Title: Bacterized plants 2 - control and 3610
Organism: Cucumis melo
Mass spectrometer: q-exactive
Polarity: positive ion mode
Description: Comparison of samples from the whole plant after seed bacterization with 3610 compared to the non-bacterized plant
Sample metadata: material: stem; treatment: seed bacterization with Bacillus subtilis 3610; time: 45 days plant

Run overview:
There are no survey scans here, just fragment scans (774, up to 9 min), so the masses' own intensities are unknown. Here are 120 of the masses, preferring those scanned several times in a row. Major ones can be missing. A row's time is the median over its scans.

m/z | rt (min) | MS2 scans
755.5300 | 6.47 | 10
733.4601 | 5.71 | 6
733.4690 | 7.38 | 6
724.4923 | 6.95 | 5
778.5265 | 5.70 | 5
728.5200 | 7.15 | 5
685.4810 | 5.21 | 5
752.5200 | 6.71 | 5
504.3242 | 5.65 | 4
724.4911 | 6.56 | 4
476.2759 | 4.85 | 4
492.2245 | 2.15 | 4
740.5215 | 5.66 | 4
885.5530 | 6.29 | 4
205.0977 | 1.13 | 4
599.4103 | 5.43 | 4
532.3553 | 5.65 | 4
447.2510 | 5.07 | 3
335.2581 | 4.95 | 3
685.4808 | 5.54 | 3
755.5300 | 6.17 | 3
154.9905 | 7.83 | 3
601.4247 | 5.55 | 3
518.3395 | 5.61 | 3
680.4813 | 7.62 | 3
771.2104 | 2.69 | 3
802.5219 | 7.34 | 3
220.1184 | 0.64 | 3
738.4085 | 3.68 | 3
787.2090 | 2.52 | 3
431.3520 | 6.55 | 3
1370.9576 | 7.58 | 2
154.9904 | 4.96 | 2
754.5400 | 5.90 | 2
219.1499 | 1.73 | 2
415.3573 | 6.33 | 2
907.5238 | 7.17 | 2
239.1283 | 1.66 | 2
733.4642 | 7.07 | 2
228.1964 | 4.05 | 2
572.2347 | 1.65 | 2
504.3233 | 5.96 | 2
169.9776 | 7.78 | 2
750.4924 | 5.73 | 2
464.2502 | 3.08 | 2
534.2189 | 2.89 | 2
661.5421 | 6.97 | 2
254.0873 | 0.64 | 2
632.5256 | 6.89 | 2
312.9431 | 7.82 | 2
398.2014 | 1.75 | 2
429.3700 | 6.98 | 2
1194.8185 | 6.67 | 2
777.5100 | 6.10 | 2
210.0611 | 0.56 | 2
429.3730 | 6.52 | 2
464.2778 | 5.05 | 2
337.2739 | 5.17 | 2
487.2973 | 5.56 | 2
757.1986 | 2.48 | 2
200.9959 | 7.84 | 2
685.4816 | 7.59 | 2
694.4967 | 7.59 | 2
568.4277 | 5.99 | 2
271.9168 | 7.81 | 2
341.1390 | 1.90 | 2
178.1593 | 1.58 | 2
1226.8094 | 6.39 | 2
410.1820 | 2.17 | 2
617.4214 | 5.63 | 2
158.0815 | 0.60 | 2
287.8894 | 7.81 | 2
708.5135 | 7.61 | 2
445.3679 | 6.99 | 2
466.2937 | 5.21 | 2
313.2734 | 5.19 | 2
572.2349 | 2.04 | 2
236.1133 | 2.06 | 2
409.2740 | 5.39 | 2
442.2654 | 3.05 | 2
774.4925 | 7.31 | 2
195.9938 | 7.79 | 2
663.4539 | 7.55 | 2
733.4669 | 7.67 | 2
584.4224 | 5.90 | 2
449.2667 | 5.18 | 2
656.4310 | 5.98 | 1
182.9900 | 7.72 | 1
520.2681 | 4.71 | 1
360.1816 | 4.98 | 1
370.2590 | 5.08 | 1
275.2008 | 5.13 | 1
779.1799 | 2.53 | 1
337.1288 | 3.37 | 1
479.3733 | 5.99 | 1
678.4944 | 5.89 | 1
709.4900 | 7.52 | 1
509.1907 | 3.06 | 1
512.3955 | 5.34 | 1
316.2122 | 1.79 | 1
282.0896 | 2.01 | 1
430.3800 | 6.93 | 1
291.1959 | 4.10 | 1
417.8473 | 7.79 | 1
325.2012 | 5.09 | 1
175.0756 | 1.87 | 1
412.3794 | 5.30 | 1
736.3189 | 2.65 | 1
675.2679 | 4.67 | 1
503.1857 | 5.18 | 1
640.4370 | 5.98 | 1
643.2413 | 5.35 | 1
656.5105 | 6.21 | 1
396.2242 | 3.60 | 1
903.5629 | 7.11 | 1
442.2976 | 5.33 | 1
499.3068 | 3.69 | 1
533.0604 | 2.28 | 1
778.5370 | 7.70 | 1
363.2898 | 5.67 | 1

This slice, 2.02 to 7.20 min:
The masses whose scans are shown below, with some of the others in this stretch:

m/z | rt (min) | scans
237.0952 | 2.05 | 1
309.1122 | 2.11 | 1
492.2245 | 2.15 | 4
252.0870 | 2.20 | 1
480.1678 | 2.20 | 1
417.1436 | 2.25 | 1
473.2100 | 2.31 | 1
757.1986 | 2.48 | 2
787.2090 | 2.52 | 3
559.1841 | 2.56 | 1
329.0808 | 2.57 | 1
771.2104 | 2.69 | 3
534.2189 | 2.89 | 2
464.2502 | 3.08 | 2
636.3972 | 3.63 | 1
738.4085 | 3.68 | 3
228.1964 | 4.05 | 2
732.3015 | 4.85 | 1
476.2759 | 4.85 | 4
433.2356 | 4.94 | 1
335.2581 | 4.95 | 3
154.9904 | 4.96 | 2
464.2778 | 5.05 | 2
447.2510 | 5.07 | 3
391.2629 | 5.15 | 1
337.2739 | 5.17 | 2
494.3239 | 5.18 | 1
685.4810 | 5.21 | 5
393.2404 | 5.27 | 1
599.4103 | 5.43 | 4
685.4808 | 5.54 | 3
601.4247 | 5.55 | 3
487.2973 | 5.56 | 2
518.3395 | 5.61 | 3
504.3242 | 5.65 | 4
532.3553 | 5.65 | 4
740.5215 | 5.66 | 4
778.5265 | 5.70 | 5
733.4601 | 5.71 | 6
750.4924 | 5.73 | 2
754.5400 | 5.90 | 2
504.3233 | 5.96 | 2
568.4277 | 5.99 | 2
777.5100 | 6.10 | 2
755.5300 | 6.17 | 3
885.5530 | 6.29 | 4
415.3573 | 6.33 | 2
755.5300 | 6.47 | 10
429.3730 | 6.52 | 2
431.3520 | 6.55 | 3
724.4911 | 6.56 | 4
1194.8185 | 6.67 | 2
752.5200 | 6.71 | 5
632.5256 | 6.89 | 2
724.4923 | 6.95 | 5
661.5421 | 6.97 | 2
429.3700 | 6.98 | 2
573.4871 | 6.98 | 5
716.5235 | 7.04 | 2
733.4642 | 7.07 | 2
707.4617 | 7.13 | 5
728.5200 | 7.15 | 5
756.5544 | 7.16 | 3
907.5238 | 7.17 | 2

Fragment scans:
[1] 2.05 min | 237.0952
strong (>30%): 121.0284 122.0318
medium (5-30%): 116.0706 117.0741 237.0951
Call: Composition C12H14NO4+; not identified further. The selected precursor is its M+1 isotope peak.

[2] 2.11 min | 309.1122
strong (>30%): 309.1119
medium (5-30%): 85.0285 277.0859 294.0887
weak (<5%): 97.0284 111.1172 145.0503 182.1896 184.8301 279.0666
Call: Ion formula probably C19H17O4+.
Annotated peaks:
85.0285 C4H5O2+
97.0284 C5H5O2+
145.0503 C6H9O4+
277.0859 C18H13O3+
294.0887 C18H14O4+•
309.1119 C19H17O4+ (precursor)
Structure candidates, most likely first:
2-hydroxy-1,7,8-trimethoxypyrene, COc1cc2ccc3cc(O)c(OC)c4ccc(c1OC)c2c34 as [M+H]+: 7%
COc1cc(-c2cc(CO)cc3cc(OC)c(O)cc23)ccc1O as [M+H-H2O]+: 3%
none of these: 90%

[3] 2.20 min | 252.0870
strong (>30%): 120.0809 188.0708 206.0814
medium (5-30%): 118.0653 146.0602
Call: [M+H]+ of C12H13NO5, probably n-carboxyacetyl-d-phenylalanine, O=C(O)CC(=O)NC(Cc1ccccc1)C(=O)O. Likely class: Carboxylic acids and derivatives.
Annotated peaks:
118.0653 C8H8N+
120.0809 C8H10N+ phenylalanine immonium
146.0602 C9H8NO+
188.0708 C11H10NO2+
206.0814 C11H12NO3+
Structure candidates for C12H13NO5 [M+H]+, most likely first:
n-carboxyacetyl-d-phenylalanine, O=C(O)CC(=O)NC(Cc1ccccc1)C(=O)O: 75%
none of these: 25%

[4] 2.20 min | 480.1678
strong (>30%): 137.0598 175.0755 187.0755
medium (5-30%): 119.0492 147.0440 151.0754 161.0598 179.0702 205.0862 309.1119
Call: Ion formula probably C23H30NO8S+.
Annotated peaks:
119.0492 C8H7O+
137.0598 C8H9O2+
147.0440 C9H7O2+
151.0754 C9H11O2+
161.0598 C10H9O2+
175.0755 C11H11O2+
179.0702 C10H11O3+
187.0755 C12H11O2+
205.0862 C12H13O3+
309.1119 C19H17O4+

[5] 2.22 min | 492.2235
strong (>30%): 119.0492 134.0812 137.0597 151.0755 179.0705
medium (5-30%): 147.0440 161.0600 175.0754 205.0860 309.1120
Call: Candidate ion formulas, none certain: C25H34NO9+ 0.85. Top candidate: [M+NH4]+ of C25H30O9. Under C25H34NO9+: assigned ions: 205.0860 C12H13O3+, 179.0705 C10H11O3+, 175.0754 C11H11O2+, 161.0600 C10H9O2+, 151.0755 C9H11O2+, 147.0440 C9H7O2+, 137.0597 C8H9O2+, 119.0492 C8H7O+.

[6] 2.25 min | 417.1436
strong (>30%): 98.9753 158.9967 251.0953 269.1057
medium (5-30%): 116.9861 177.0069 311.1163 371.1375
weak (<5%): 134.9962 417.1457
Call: Reads as metal adduct ion.

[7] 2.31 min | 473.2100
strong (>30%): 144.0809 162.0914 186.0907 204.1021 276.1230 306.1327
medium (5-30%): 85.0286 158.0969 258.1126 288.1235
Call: Fragments with one fitting formula: 158.0969 C11H12N+, 144.0809 C10H10N+, 85.0286 C4H5O2+.

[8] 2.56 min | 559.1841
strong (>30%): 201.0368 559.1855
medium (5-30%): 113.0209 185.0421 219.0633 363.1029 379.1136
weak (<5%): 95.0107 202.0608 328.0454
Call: Candidate ion formulas, none certain: C24H32N4NaO8S+ 0.11.

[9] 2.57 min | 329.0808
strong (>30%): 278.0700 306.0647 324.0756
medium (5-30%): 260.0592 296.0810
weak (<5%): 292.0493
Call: Reads as metal adduct ion.

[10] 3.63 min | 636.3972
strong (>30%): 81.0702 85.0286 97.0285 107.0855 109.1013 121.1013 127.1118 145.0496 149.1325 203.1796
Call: Ion C31H58NO12+, likely [M+NH4]+ of C31H54O12; structure open.
Annotated peaks:
81.0702 C6H9+
85.0286 C4H5O2+
97.0285 C5H5O2+
107.0855 C8H11+
109.1013 C8H13+
121.1013 C9H13+
127.1118 C8H15O+
145.0496 C6H9O4+
149.1325 C11H17+
203.1796 C15H23+

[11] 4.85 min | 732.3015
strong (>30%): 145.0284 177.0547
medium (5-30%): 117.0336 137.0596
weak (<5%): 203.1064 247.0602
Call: [M+NH4]+ of C40H42O12; best candidate, uncertain: COc1cc(C=CC(=O)OCC(Cc2ccc(O)c(OC)c2)C(COC(=O)C=Cc2ccc(O)c(OC)c2)Cc2ccc(O)c(OC)c2)ccc1O. Likely class: Dibenzylbutane lignans.
Annotated peaks:
117.0336 C8H5O+
137.0596 C8H9O2+
145.0284 C9H5O2+
177.0547 C10H9O3+
203.1064 C13H15O2+
247.0602 C13H11O5+
Structure candidates for C40H42O12 [M+NH4]+, most likely first:
COc1cc(C=CC(=O)OCC(Cc2ccc(O)c(OC)c2)C(COC(=O)C=Cc2ccc(O)c(OC)c2)Cc2ccc(O)c(OC)c2)ccc1O: 65%
COc1ccc(C=CC(=O)OCC(Cc2ccc(O)c(OC)c2)C(COC(=O)C=Cc2ccc(O)c(OC)c2)Cc2ccc(O)c(OC)c2)cc1O: 7%
none of these: 28%

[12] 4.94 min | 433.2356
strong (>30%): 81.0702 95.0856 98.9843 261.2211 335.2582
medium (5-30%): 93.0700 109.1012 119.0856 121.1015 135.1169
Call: Ion C21H38O7P+, likely [M+H]+ of C21H37O7P; structure open. Likely class: Glycerophospholipids.
Annotated peaks:
81.0702 C6H9+
93.0700 C7H9+
95.0856 C7H11+
98.9843 H4O4P+
109.1012 C8H13+
119.0856 C9H11+
121.1015 C9H13+
135.1169 C10H15+
261.2211 C18H29O+
335.2582 C21H35O3+

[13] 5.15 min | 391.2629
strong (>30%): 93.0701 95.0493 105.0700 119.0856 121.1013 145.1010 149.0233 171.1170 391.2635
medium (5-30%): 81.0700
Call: Ion formula probably C27H35O2+. This scan alone may not settle the call.
Annotated peaks:
81.0700 C6H9+
93.0701 C7H9+
95.0493 C6H7O+
105.0700 C8H9+
119.0856 C9H11+
121.1013 C9H13+
145.1010 C11H13+
171.1170 C13H15+
391.2635 C27H35O2+ (precursor)

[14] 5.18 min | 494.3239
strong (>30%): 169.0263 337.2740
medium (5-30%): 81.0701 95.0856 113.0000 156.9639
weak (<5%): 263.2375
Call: Ion formula probably C24H49NO7P+. Likely class: Glycerophospholipids.
Annotated peaks:
81.0701 C6H9+
95.0856 C7H11+
113.0000 CH6O4P+
169.0263 C4H10O5P+
263.2375 C18H31O+
337.2740 C21H37O3+

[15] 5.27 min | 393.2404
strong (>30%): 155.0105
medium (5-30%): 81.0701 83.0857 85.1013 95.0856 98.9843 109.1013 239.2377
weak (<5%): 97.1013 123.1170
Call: Composition C19H38O6P+; not identified further. Likely class: Glycerophospholipids.
Annotated peaks:
81.0701 C6H9+
83.0857 C6H11+
85.1013 C6H13+
95.0856 C7H11+
97.1013 C7H13+
98.9843 H4O4P+
109.1013 C8H13+
123.1170 C9H15+
155.0105 C3H8O5P+
239.2377 C16H31O+

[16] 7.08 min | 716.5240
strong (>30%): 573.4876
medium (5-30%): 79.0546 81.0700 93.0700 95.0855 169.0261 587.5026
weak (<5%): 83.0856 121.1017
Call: Ion C39H75NO8P+, likely [M+NH4]+ of C39H71O8P; structure open. Likely class: Glycerophospholipids.
Annotated peaks:
79.0546 C6H7+
81.0700 C6H9+
83.0856 C6H11+
93.0700 C7H9+
95.0855 C7H11+
121.1017 C9H13+
169.0261 C4H10O5P+
573.4876 C37H65O4+
587.5026 C38H67O4+

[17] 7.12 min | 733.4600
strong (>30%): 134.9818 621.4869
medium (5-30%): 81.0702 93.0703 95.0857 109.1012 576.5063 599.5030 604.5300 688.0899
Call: Fragments with one fitting formula: 109.1012 C8H13+, 95.0857 C7H11+, 93.0703 C7H9+, 81.0702 C6H9+.

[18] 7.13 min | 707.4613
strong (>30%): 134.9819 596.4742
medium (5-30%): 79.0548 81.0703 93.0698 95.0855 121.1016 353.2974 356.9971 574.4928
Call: Ion formula probably C38H69NaO8P+. Likely class: Glycerophospholipids.
Annotated peaks:
79.0548 C6H7+
81.0703 C6H9+
93.0698 C7H9+
95.0855 C7H11+
121.1016 C9H13+
134.9819 CH5NaO4P+

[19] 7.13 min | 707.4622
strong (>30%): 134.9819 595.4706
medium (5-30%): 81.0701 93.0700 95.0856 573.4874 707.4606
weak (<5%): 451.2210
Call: Ion C38H69NaO8P+, likely [M+Na]+ of C38H69O8P; structure open. Likely class: Glycerophospholipids.
Annotated peaks:
81.0701 C6H9+
93.0700 C7H9+
95.0856 C7H11+
134.9819 CH5NaO4P+
451.2210 C22H37NaO6P+
707.4606 C38H69NaO8P+ (precursor)

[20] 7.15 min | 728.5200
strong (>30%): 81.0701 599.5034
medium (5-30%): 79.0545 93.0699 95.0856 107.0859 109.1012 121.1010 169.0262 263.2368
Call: [M+NH4]+ of C40H71O8P; probably CCCCCC=CCC=CCCCCCCCC(=O)OCC(COP(=O)(O)OC)OC(=O)CCCCCCCC=CCC=CCCCCC or a near isomer. Likely class: Glycerophospholipids.
Annotated peaks:
79.0545 C6H7+
81.0701 C6H9+
93.0699 C7H9+
95.0856 C7H11+
107.0859 C8H11+
109.1012 C8H13+
121.1010 C9H13+
169.0262 C4H10O5P+
263.2368 C18H31O+
599.5034 C39H67O4+

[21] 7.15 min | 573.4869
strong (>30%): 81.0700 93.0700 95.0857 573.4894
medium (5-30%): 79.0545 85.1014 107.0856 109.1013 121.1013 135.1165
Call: Fragments with one fitting formula: 135.1165 C10H15+, 121.1013 C9H13+, 109.1013 C8H13+, 107.0856 C8H11+, 95.0857 C7H11+, 93.0700 C7H9+, 85.1014 C6H13+, 81.0700 C6H9+, 79.0545 C6H7+. Candidate ion formulas, none certain: C37H65O4+ 0.49.

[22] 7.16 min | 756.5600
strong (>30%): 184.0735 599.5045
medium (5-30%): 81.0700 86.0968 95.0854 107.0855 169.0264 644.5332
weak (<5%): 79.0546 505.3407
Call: Fragments with one fitting formula: 107.0855 C8H11+, 95.0854 C7H11+, 86.0968 C5H12N+, 81.0700 C6H9+. Candidate ion formulas, none certain: C40H79NNaO10+ 0.34.

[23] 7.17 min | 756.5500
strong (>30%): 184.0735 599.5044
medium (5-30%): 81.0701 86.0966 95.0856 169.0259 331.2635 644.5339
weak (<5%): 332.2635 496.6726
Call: Fragments with one fitting formula: 95.0856 C7H11+, 86.0966 C5H12N+, 81.0701 C6H9+.

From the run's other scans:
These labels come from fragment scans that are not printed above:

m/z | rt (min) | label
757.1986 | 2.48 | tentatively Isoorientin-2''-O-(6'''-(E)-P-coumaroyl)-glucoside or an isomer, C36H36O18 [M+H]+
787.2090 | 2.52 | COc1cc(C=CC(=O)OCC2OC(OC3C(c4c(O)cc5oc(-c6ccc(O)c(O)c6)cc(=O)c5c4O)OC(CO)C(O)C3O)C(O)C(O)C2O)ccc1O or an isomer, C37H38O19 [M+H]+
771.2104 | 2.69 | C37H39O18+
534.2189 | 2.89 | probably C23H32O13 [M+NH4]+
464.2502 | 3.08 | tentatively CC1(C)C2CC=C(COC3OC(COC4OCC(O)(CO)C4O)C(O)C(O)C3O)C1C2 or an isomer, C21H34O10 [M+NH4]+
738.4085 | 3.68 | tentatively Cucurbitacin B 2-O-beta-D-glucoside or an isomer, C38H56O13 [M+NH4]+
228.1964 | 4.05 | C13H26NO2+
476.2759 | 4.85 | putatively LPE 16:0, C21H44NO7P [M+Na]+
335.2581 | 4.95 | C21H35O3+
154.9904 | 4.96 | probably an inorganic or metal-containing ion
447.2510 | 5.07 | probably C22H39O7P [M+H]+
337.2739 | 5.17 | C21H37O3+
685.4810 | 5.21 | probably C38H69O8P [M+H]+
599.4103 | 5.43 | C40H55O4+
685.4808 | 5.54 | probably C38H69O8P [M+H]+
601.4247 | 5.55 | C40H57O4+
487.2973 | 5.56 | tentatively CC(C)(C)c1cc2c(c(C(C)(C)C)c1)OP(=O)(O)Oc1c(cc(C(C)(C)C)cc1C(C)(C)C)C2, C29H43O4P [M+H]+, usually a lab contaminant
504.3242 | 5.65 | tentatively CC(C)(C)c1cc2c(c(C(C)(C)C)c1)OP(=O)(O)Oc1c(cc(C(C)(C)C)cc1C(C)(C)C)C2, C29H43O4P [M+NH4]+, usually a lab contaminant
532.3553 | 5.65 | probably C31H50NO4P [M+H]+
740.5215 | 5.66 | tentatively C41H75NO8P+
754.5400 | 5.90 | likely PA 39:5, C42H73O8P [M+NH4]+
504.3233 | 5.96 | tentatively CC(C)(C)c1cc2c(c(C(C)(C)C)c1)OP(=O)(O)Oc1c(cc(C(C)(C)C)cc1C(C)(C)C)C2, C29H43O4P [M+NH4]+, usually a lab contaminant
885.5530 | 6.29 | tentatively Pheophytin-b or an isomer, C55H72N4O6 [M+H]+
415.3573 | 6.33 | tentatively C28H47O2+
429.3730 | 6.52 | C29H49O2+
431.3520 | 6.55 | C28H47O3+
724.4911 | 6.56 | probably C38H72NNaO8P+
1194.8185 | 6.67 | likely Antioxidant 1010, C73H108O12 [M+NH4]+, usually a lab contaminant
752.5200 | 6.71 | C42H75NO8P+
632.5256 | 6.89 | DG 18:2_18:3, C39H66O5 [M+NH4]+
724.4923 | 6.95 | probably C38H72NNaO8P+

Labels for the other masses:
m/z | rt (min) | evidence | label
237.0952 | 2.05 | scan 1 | perhaps an isotope peak of C12H14NO4+
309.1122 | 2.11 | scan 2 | tentatively C19H17O4+
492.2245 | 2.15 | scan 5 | unassigned
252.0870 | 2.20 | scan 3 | likely n-carboxyacetyl-d-phenylalanine, C12H13NO5 [M+H]+
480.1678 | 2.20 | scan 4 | tentatively C23H30NO8S+
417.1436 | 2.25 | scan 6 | probably a metal adduct ion
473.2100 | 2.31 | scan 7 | unassigned
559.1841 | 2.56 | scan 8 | unassigned
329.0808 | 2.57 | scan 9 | probably a metal adduct ion
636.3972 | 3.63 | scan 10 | probably C31H54O12 [M+NH4]+
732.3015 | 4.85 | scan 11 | tentatively COc1cc(C=CC(=O)OCC(Cc2ccc(O)c(OC)c2)C(COC(=O)C=Cc2ccc(O)c(OC)c2)Cc2ccc(O)c(OC)c2)ccc1O, C40H42O12 [M+NH4]+
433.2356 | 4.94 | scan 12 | probably C21H37O7P [M+H]+
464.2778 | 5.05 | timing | probably [M+NH4]+ of the molecule that gives 447.2510 (C22H39O7P)
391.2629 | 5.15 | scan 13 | tentatively C27H35O2+
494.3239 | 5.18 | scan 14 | tentatively C24H49NO7P+
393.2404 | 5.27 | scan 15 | C19H38O6P+
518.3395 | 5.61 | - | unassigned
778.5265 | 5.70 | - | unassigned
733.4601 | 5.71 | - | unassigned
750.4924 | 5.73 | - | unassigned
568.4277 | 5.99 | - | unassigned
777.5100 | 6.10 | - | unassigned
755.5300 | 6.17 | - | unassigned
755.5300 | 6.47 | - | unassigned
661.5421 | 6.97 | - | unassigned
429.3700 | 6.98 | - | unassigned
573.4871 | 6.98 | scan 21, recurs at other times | unassigned (perhaps background, or a peak's tail)
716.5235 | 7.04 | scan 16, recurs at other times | probably C39H71O8P [M+NH4]+ (perhaps background, or a peak's tail)
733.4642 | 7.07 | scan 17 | unassigned
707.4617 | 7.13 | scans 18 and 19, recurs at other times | probably C38H69O8P [M+Na]+ (perhaps background, or a peak's tail)
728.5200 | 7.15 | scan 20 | likely CCCCCC=CCC=CCCCCCCCC(=O)OCC(COP(=O)(O)OC)OC(=O)CCCCCCCC=CCC=CCCCCC or an isomer, C40H71O8P [M+NH4]+
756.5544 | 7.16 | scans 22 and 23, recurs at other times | unassigned (perhaps background, or a peak's tail)
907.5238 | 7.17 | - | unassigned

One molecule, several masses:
- At 5.07 min, 2 masses probably come from one molecule, C22H39O7P: 447.2510 [M+H]+ and 464.2778 [M+NH4]+.